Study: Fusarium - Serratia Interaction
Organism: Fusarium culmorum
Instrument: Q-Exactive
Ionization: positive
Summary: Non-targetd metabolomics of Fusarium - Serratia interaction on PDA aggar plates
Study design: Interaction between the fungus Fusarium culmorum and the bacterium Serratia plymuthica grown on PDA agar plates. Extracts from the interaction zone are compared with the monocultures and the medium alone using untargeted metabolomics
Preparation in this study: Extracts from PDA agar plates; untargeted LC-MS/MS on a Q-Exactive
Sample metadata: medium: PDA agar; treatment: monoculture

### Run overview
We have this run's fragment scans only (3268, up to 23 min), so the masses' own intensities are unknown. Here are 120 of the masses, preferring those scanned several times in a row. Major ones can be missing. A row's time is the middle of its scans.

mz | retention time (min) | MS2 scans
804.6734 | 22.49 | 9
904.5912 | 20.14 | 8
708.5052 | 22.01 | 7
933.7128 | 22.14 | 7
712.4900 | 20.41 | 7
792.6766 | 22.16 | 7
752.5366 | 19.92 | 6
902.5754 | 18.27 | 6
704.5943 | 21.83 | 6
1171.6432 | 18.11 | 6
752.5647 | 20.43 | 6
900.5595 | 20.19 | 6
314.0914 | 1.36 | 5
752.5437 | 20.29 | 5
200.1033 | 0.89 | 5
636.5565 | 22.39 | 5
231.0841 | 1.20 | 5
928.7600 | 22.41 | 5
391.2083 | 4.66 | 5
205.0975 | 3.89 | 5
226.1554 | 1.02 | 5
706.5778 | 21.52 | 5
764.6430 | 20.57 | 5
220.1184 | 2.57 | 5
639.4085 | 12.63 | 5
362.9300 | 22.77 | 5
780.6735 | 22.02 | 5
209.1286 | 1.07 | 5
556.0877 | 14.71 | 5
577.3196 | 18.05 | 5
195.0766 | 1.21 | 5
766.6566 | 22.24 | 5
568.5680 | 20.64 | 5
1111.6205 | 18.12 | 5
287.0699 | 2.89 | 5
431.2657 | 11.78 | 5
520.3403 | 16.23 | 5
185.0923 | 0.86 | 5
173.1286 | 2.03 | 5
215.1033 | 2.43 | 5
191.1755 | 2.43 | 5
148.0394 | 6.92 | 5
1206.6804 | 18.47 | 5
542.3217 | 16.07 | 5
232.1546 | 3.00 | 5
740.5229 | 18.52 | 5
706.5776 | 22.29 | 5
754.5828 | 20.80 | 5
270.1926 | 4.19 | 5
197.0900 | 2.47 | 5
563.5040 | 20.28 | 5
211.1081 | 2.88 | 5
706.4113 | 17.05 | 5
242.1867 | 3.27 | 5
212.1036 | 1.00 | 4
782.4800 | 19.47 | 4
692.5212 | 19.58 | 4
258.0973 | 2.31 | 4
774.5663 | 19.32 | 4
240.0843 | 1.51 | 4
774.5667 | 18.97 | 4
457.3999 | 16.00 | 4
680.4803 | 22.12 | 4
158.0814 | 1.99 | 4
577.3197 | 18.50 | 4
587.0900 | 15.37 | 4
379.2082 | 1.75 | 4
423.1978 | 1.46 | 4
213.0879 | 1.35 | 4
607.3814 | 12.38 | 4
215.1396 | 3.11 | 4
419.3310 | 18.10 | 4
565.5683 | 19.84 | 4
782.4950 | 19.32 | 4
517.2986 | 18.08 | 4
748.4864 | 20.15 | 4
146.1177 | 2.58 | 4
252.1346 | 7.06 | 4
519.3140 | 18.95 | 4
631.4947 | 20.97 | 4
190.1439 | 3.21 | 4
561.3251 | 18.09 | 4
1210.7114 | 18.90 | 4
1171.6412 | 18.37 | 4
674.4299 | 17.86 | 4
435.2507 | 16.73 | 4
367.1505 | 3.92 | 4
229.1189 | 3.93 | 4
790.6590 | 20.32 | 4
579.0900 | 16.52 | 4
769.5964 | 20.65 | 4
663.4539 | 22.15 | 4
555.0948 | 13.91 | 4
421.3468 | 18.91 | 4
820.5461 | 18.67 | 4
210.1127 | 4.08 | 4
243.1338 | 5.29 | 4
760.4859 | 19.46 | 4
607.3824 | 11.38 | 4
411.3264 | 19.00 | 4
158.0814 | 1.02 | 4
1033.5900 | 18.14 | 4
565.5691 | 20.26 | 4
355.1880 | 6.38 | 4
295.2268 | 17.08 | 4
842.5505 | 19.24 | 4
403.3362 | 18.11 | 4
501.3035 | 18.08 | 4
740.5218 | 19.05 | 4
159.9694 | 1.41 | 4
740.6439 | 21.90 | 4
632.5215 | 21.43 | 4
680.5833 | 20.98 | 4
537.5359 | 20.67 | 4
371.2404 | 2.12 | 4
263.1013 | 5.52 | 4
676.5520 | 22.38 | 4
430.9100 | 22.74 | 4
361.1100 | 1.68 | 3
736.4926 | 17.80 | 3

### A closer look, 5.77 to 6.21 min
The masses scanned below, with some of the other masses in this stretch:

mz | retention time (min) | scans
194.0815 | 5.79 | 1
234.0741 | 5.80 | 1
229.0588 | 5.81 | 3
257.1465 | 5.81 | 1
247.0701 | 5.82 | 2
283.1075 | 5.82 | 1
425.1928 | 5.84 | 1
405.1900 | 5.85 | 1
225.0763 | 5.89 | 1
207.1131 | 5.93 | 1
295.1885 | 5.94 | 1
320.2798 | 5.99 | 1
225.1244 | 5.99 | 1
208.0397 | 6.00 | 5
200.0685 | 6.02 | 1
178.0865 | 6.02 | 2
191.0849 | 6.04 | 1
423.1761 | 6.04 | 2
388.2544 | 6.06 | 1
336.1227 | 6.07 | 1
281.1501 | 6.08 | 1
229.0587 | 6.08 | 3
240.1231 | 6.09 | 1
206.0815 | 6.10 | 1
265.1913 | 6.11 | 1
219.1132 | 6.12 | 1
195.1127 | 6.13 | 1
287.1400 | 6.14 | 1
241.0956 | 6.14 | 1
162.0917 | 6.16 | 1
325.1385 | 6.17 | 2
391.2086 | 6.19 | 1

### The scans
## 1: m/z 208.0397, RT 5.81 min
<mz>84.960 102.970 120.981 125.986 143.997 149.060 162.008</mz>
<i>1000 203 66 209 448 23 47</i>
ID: Probably not a sample metabolite as such: calcium adduct ion, CaC7H10N3O2+.

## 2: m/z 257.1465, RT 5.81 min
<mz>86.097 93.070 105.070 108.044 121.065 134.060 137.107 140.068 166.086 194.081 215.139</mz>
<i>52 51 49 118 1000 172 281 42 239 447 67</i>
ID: Small ions: 86.097 C5H12N+. Formula: undetermined. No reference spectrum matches.

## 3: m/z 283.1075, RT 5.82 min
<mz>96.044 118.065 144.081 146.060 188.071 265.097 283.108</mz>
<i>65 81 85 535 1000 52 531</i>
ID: Ion formula C16H15N2O3+; adduct and structure open.
Peak assignments:
- 283.108 precursor
- 265.097 C16H13N2O2+ (H2O lost)
- 188.071 C11H10NO2+ (C5H5NO lost)
- 146.060 C9H8NO+ (C7H7NO2 lost)
- 144.081 C10H10N+ (C6H5NO3 lost)
- 118.065 C8H8N+ (C8H7NO3 lost)
- 96.044 C5H6NO+ (C11H9NO2 lost)
Ranked candidates for C16H15N2O3 [M]+:
- O=C(O)C(Cc1c[nH]c2ccccc12)[n+]1cccc(O)c1 (in silico) 23%
- none of these 77%

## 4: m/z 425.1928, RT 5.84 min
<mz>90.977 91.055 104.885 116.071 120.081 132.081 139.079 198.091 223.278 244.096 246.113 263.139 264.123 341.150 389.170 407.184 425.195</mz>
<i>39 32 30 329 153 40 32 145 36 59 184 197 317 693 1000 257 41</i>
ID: C20H29N2O8+; most likely C20H28N2O8 as [M+H]+. No structure assigned. Likely class: Carboxylic acids and derivatives.
Peak assignments:
- 425.195 precursor
- 389.170 C20H25N2O6+ (2 H2O lost)
- 341.150 C19H21N2O4+
- 264.123 C14H18NO4+ (C6H11NO4 lost)
- 263.139 C14H19N2O3+ (C6H10O5 lost)
- 246.113 C14H16NO3+ (C6H13NO5 lost)
- 244.096 C14H14NO3+ (C6H15NO5 lost)
- 198.091 C13H12NO+
- 120.081 C8H10N+
- 116.071 C5H10NO2+
Ranked candidates for C20H28N2O8 [M+H]+:
- O=C(CNC(Cc1ccccc1)C(=O)N1CCCC1C(=O)O)C(O)C(O)C(O)CO (in silico) 13%
- O=C(O)C1CCCN1C(=O)C(Cc1ccccc1)NCC1(O)OC(CO)C(O)C1O (in silico) 4%
- none of these 83%

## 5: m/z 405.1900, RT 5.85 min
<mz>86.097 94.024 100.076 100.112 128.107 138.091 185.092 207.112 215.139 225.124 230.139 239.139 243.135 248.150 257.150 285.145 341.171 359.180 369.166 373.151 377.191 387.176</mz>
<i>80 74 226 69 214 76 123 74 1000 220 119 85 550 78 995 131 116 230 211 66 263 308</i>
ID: C17H29N2O9+; most likely C17H28N2O9 as [M+H]+. No structure assigned.
Peak assignments:
- 387.176 C17H27N2O8+ (H2O lost)
- 377.191 C16H29N2O8+ (CO lost)
- 369.166 C17H25N2O7+ (2 H2O lost)
- 359.180 C16H27N2O7+ (CH2O2 lost)
- 341.171 C16H25N2O6+ (CH2O2 + H2O lost)
- 285.145 C13H21N2O5+ (C4H8O4 lost)
- 257.150 C12H21N2O4+ (C5H8O5 lost)
- 248.150 C11H22NO5+ (C6H7NO4 lost)
- 243.135 C11H19N2O4+ (C6H10O5 lost)
- 239.139 C12H19N2O3+ (C5H10O6 lost)
- 230.139 C11H20NO4+ (C6H9NO5 lost)
- 225.124 C11H17N2O3+ (C6H12O6 lost)
- 215.139 C10H19N2O3+ (C7H10O6 lost)
- 207.112 C11H15N2O2+ (C6H14O7 lost)
- 185.092 C8H13N2O3+
- 138.091 C8H12NO+
- 128.107 C7H14NO+
- 100.112 C6H14N+
- 100.076 C5H10NO+
- 86.097 C5H12N+

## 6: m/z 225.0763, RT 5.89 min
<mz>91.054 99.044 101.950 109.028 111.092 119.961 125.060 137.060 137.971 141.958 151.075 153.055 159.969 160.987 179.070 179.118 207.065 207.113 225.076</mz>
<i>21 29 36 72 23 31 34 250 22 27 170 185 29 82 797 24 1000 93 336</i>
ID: C11H13O5+; most likely C11H12O5 as [M+H]+. No structure assigned.
Peak assignments:
- 225.076 precursor
- 207.065 C11H11O4+ (H2O lost)
- 179.070 C10H11O3+ (CH2O2 lost)
- 153.055 C8H9O3+ (C3H4O2 lost)
- 151.075 C9H11O2+ (C2H2O3 lost)
- 137.060 C8H9O2+ (C3H4O3 lost)
- 109.028 C6H5O2+ (C5H8O3 lost)

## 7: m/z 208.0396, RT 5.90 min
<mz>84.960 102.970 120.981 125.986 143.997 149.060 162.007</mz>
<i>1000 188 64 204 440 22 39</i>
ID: Probably not a sample metabolite as such: calcium adduct ion, CaC7H10N3O2+.

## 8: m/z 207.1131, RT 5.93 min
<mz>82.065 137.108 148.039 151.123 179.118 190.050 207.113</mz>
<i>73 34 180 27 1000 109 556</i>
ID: Ion formula C11H15N2O2+; adduct and structure open.
Peak assignments:
- 207.113 precursor
- 179.118 C10H15N2O+ (CO lost)
- 148.039 C8H6NO2+ (C3H9N lost)
- 82.065 C5H8N+ (C6H7NO2 lost)
Ranked candidates for C11H16N2O3 [M+H-H2O]+:
- O=C(O)C1CCCN1C(=O)C1=NCCCC1 (in silico) 13%
- none of these 87%

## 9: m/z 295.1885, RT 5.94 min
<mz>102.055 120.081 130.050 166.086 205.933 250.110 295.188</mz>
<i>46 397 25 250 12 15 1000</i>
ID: Small ions: 120.081 C8H10N+, 102.055 C4H8NO2+. Formula: undetermined. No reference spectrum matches.

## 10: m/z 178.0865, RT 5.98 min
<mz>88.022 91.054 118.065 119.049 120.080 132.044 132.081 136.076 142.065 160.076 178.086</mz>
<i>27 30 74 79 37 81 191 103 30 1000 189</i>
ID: C10H12NO2+; most likely C10H11NO2 as [M+H]+. No structure assigned.
Peak assignments:
- 178.086 precursor
- 160.076 C10H10NO+ (H2O lost)
- 136.076 C8H10NO+ (C2H2O lost)
- 132.081 C9H10N+ (CH2O2 lost)
- 132.044 C8H6NO+ (C2H6O lost)
- 119.049 C8H7O+ (C2H5NO lost)
- 118.065 C8H8N+ (C2H4O2 lost)
Ranked candidates for C10H11NO2 [M+H]+:
- 3-(2-hydroxyethyl)-1,3-dihydroindol-2-one, O=C1Nc2ccccc2C1CCO 9%
- 3-hydroxy-1,3,4,5-tetrahydro-1-benzazepin-2-one, O=C1Nc2ccccc2CCC1O 8%
- 3a-Hydroxyfuroindoline, OC12CCOC1Nc1ccccc12 4%
- CC1c2ccccc2NC(=O)C1O (in silico) 3%
- none of these 76%

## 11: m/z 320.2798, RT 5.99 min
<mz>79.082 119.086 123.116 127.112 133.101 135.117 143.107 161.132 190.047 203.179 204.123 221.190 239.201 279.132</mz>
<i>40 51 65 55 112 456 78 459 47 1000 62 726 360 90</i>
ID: Tentative composition C17H38NO4+.
Peak assignments:
- 239.201 C15H27O2+
- 221.190 C15H25O+
- 203.179 C15H23+
- 161.132 C12H17+
- 143.107 C8H15O2+
- 135.117 C10H15+
- 133.101 C10H13+
- 127.112 C8H15O+
- 123.116 C9H15+
- 119.086 C9H11+

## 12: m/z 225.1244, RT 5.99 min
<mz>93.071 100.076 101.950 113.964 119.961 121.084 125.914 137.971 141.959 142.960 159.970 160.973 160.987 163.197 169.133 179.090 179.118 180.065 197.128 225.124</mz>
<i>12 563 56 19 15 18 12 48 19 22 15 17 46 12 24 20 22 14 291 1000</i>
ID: Tentative composition C11H17N2O3+. Another ion of the same compound would help confirm this.
Peak assignments:
- 225.124 precursor
- 197.128 C10H17N2O2+ (CO lost)
- 169.133 C9H17N2O+ (C2O2 lost)
- 100.076 C5H10NO+ (C6H7NO2 lost)

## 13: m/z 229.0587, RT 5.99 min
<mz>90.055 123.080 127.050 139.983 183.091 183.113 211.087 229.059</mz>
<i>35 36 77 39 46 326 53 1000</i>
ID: Small ions: 127.050 C5H7N2O2+, 90.055 C3H8NO2+. Formula: undetermined. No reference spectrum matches.

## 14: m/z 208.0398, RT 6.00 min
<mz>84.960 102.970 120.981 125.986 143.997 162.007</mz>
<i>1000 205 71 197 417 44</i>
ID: Probably not a sample metabolite as such: calcium adduct ion, CaC7H10N3O2+.

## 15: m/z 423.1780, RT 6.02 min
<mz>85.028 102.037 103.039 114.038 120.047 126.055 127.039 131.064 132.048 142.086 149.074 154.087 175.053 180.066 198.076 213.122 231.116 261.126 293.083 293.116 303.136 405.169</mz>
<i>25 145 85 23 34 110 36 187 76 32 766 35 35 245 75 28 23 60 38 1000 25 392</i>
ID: C17H31N2O8S+; most likely C17H30N2O8S as [M+H]+. No structure assigned.
Peak assignments:
- 405.169 C17H29N2O7S+ (H2O lost)
- 293.116 C11H21N2O5S+ (C6H10O3 lost)
- 261.126 C11H21N2O3S+ (C6H10O5 lost)
- 198.076 C9H12NO4+
- 180.066 C9H10NO3+
- 149.074 C5H13N2OS+
- 132.048 C5H10NOS+
- 131.064 C5H11N2S+
- 126.055 C6H8NO2+
- 103.039 C4H7O3+
- 102.037 C4H8NS+
Ranked candidates for C17H30N2O8S [M+H]+:
- CC(C)(CO)C(O)C(=O)NCCC(=O)NCCSC(=O)CC(O)CCC(=O)O 11%
- CC(O)(CC(=O)O)CC(=O)SCCNC(=O)CCNC(=O)C(O)C(C)(C)CO (in silico) 5%
- none of these 84%

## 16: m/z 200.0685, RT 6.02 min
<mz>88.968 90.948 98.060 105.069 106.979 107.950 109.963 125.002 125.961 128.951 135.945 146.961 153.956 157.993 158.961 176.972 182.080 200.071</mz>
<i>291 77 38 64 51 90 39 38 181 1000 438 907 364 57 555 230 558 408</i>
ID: Appears at about the same time as scan 10, and the two masses fit one molecule, C10H11NO2, as [M+H]+ there and [M+Na]+ here. The ion is then C10H11NNaO2+.

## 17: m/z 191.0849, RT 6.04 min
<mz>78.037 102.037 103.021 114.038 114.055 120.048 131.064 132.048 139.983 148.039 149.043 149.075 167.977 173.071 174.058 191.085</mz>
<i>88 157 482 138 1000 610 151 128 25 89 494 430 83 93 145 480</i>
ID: C7H15N2O2S+; most likely C7H14N2O2S as [M+H]+. No structure assigned.
Peak assignments:
- 191.085 precursor
- 174.058 C7H12NO2S+ (NH3 lost)
- 149.075 C5H13N2OS+ (C2H2O lost)
- 132.048 C5H10NOS+ (C2H5NO lost)
- 131.064 C5H11N2S+ (C2H4O2 lost)
- 120.048 C4H10NOS+ (C3H5NO lost)
- 114.055 C5H8NO2+ (C2H7NS lost)
- 114.038 C5H8NS+ (C2H7NO2 lost)
- 103.021 C4H7OS+ (C3H8N2O lost)
- 102.037 C4H8NS+ (C3H7NO2 lost)
- 78.037 C2H8NS+ (C5H7NO2 lost)
Ranked candidates for C7H14N2O2S [M+H]+:
- S-[2-(3-aminopropanoylamino)ethyl] ethanethioate, CC(=O)SCCNC(=O)CCN 38%
- CC(=O)NCCC(=O)SCCN (in silico) 4%
- none of these 58%

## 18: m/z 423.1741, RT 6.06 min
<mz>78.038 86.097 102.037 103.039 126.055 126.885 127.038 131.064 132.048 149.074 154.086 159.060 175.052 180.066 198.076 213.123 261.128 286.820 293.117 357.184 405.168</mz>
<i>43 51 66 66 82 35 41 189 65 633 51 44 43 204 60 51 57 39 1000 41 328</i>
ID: Small ions: 154.086 C8H12NO2+, 126.055 C6H8NO2+, 103.039 C4H7O3+, 86.097 C5H12N+. Formula: undetermined. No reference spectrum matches.

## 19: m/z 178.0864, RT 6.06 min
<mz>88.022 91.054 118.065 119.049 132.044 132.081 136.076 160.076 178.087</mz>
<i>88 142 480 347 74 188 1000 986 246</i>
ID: Ion formula C10H12NO2+; adduct and structure open. Another ion of the same compound would help confirm this.
Peak assignments:
- 178.087 precursor
- 160.076 C10H10NO+ (H2O lost)
- 136.076 C8H10NO+ (C2H2O lost)
- 132.081 C9H10N+ (CH2O2 lost)
- 132.044 C8H6NO+ (C2H6O lost)
- 119.049 C8H7O+ (C2H5NO lost)
- 118.065 C8H8N+ (C2H4O2 lost)
- 91.054 C7H7+ (C3H5NO2 lost)

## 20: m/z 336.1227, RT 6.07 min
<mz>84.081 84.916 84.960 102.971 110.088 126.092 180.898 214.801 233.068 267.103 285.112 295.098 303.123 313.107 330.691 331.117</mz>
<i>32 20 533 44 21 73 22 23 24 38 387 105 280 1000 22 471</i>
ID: Probably not a sample metabolite as such: calcium adduct ion, CaC14H22N3O4+.

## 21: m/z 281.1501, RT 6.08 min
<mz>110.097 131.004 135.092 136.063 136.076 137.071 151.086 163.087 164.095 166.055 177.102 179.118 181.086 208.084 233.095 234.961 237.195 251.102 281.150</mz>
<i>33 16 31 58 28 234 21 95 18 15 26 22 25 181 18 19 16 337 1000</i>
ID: Ion formula C14H21N2O4+; adduct and structure open. Another ion of the same compound would help confirm this.
Peak assignments:
- 281.150 precursor
- 251.102 C12H15N2O4+ (C2H6 lost)
- 208.084 C10H12N2O3+•
- 181.086 C10H13O3+ (C4H8N2O lost)
- 179.118 C10H15N2O+ (C4H6O3 lost)
- 177.102 C10H13N2O+ (C4H8O3 lost)
- 163.087 C9H11N2O+ (C5H10O3 lost)
- 151.086 C8H11N2O+ (C6H10O3 lost)
- 137.071 C7H9N2O+ (C7H12O3 lost)
- 136.076 C8H10NO+ (C6H11NO3 lost)
- 136.063 C7H8N2O+•
- 135.092 C8H11N2+ (C6H10O4 lost)
- 110.097 C7H12N+ (C7H9NO4 lost)

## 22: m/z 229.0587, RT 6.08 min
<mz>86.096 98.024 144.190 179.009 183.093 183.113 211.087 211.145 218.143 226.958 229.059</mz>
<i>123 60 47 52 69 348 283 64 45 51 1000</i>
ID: Small ions: 98.024 C4H4NO2+. Formula: undetermined. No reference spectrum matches.

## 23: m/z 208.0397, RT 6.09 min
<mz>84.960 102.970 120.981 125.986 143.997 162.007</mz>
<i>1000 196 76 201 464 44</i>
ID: Probably not a sample metabolite as such: calcium adduct ion, CaC7H10N3O2+.

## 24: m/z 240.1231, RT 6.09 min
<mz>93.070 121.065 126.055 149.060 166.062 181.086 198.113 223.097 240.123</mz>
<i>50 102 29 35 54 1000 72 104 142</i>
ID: Ion formula C12H18NO4+; adduct and structure open.
Peak assignments:
- 240.123 precursor
- 223.097 C12H15O4+ (NH3 lost)
- 198.113 C10H16NO3+ (C2H2O lost)
- 181.086 C10H13O3+ (C2H5NO lost)
- 121.065 C8H9O+ (C4H9NO3 lost)
- 93.070 C7H9+ (C5H9NO4 lost)

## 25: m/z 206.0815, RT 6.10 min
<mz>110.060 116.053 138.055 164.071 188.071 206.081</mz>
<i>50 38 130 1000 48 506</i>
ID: C11H12NO3+; most likely C11H11NO3 as [M+H]+. No structure assigned.
Peak assignments:
- 206.081 precursor
- 188.071 C11H10NO2+ (H2O lost)
- 164.071 C9H10NO2+ (C2H2O lost)
- 138.055 C7H8NO2+ (C4H4O lost)
- 110.060 C6H8NO+ (C5H4O2 lost)

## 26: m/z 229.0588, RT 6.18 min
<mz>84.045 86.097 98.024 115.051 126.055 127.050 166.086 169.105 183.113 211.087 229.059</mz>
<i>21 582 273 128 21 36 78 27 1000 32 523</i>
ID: Small ions: 115.051 C4H7N2O2+, 98.024 C4H4NO2+. Formula: undetermined. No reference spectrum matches.

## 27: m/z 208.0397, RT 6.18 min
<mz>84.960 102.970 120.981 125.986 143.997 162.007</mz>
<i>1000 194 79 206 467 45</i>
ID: Probably not a sample metabolite as such: calcium adduct ion, CaC7H10N3O2+.

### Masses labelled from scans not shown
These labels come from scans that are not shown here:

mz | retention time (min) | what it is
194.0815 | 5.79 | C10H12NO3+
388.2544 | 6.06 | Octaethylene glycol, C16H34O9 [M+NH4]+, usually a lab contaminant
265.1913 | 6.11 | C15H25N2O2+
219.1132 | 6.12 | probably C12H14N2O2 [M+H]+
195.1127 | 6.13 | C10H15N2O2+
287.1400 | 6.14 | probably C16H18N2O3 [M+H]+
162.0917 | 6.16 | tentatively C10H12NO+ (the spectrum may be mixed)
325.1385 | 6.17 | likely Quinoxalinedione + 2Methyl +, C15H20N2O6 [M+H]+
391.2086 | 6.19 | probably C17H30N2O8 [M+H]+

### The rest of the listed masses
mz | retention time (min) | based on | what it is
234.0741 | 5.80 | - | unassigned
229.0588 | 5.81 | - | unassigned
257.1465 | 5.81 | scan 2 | unassigned
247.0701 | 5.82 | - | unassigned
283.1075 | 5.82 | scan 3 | C16H15N2O3+
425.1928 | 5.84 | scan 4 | probably C20H28N2O8 [M+H]+
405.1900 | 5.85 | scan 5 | probably C17H28N2O9 [M+H]+
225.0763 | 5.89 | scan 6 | probably C11H12O5 [M+H]+
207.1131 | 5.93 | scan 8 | C11H15N2O2+
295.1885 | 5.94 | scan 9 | unassigned
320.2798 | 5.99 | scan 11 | tentatively C17H38NO4+
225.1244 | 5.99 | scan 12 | tentatively C11H17N2O3+
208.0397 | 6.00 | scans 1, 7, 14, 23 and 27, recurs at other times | probably a calcium adduct ion (perhaps background, or a peak's tail)
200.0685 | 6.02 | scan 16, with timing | probably [M+Na]+ of the molecule that gives 178.0865 (C10H11NO2)
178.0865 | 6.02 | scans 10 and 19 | probably C10H11NO2 [M+H]+
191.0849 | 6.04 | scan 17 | probably C7H14N2O2S [M+H]+
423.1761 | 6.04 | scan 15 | probably C17H30N2O8S [M+H]+
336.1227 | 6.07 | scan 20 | probably a calcium adduct ion
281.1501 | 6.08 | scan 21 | probably C14H21N2O4+
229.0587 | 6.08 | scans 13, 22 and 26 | unassigned
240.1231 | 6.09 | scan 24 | C12H18NO4+
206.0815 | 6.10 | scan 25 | probably C11H11NO3 [M+H]+
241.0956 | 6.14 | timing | probably [M+Na]+ of the molecule that gives 219.1132 (C12H14N2O2)

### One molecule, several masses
- At 6.02 min, 2 masses probably come from one molecule, C10H11NO2: 178.0865 [M+H]+ and 200.0685 [M+Na]+.
- At 6.12 min, 2 masses probably come from one molecule, C12H14N2O2: 219.1132 [M+H]+ and 241.0956 [M+Na]+.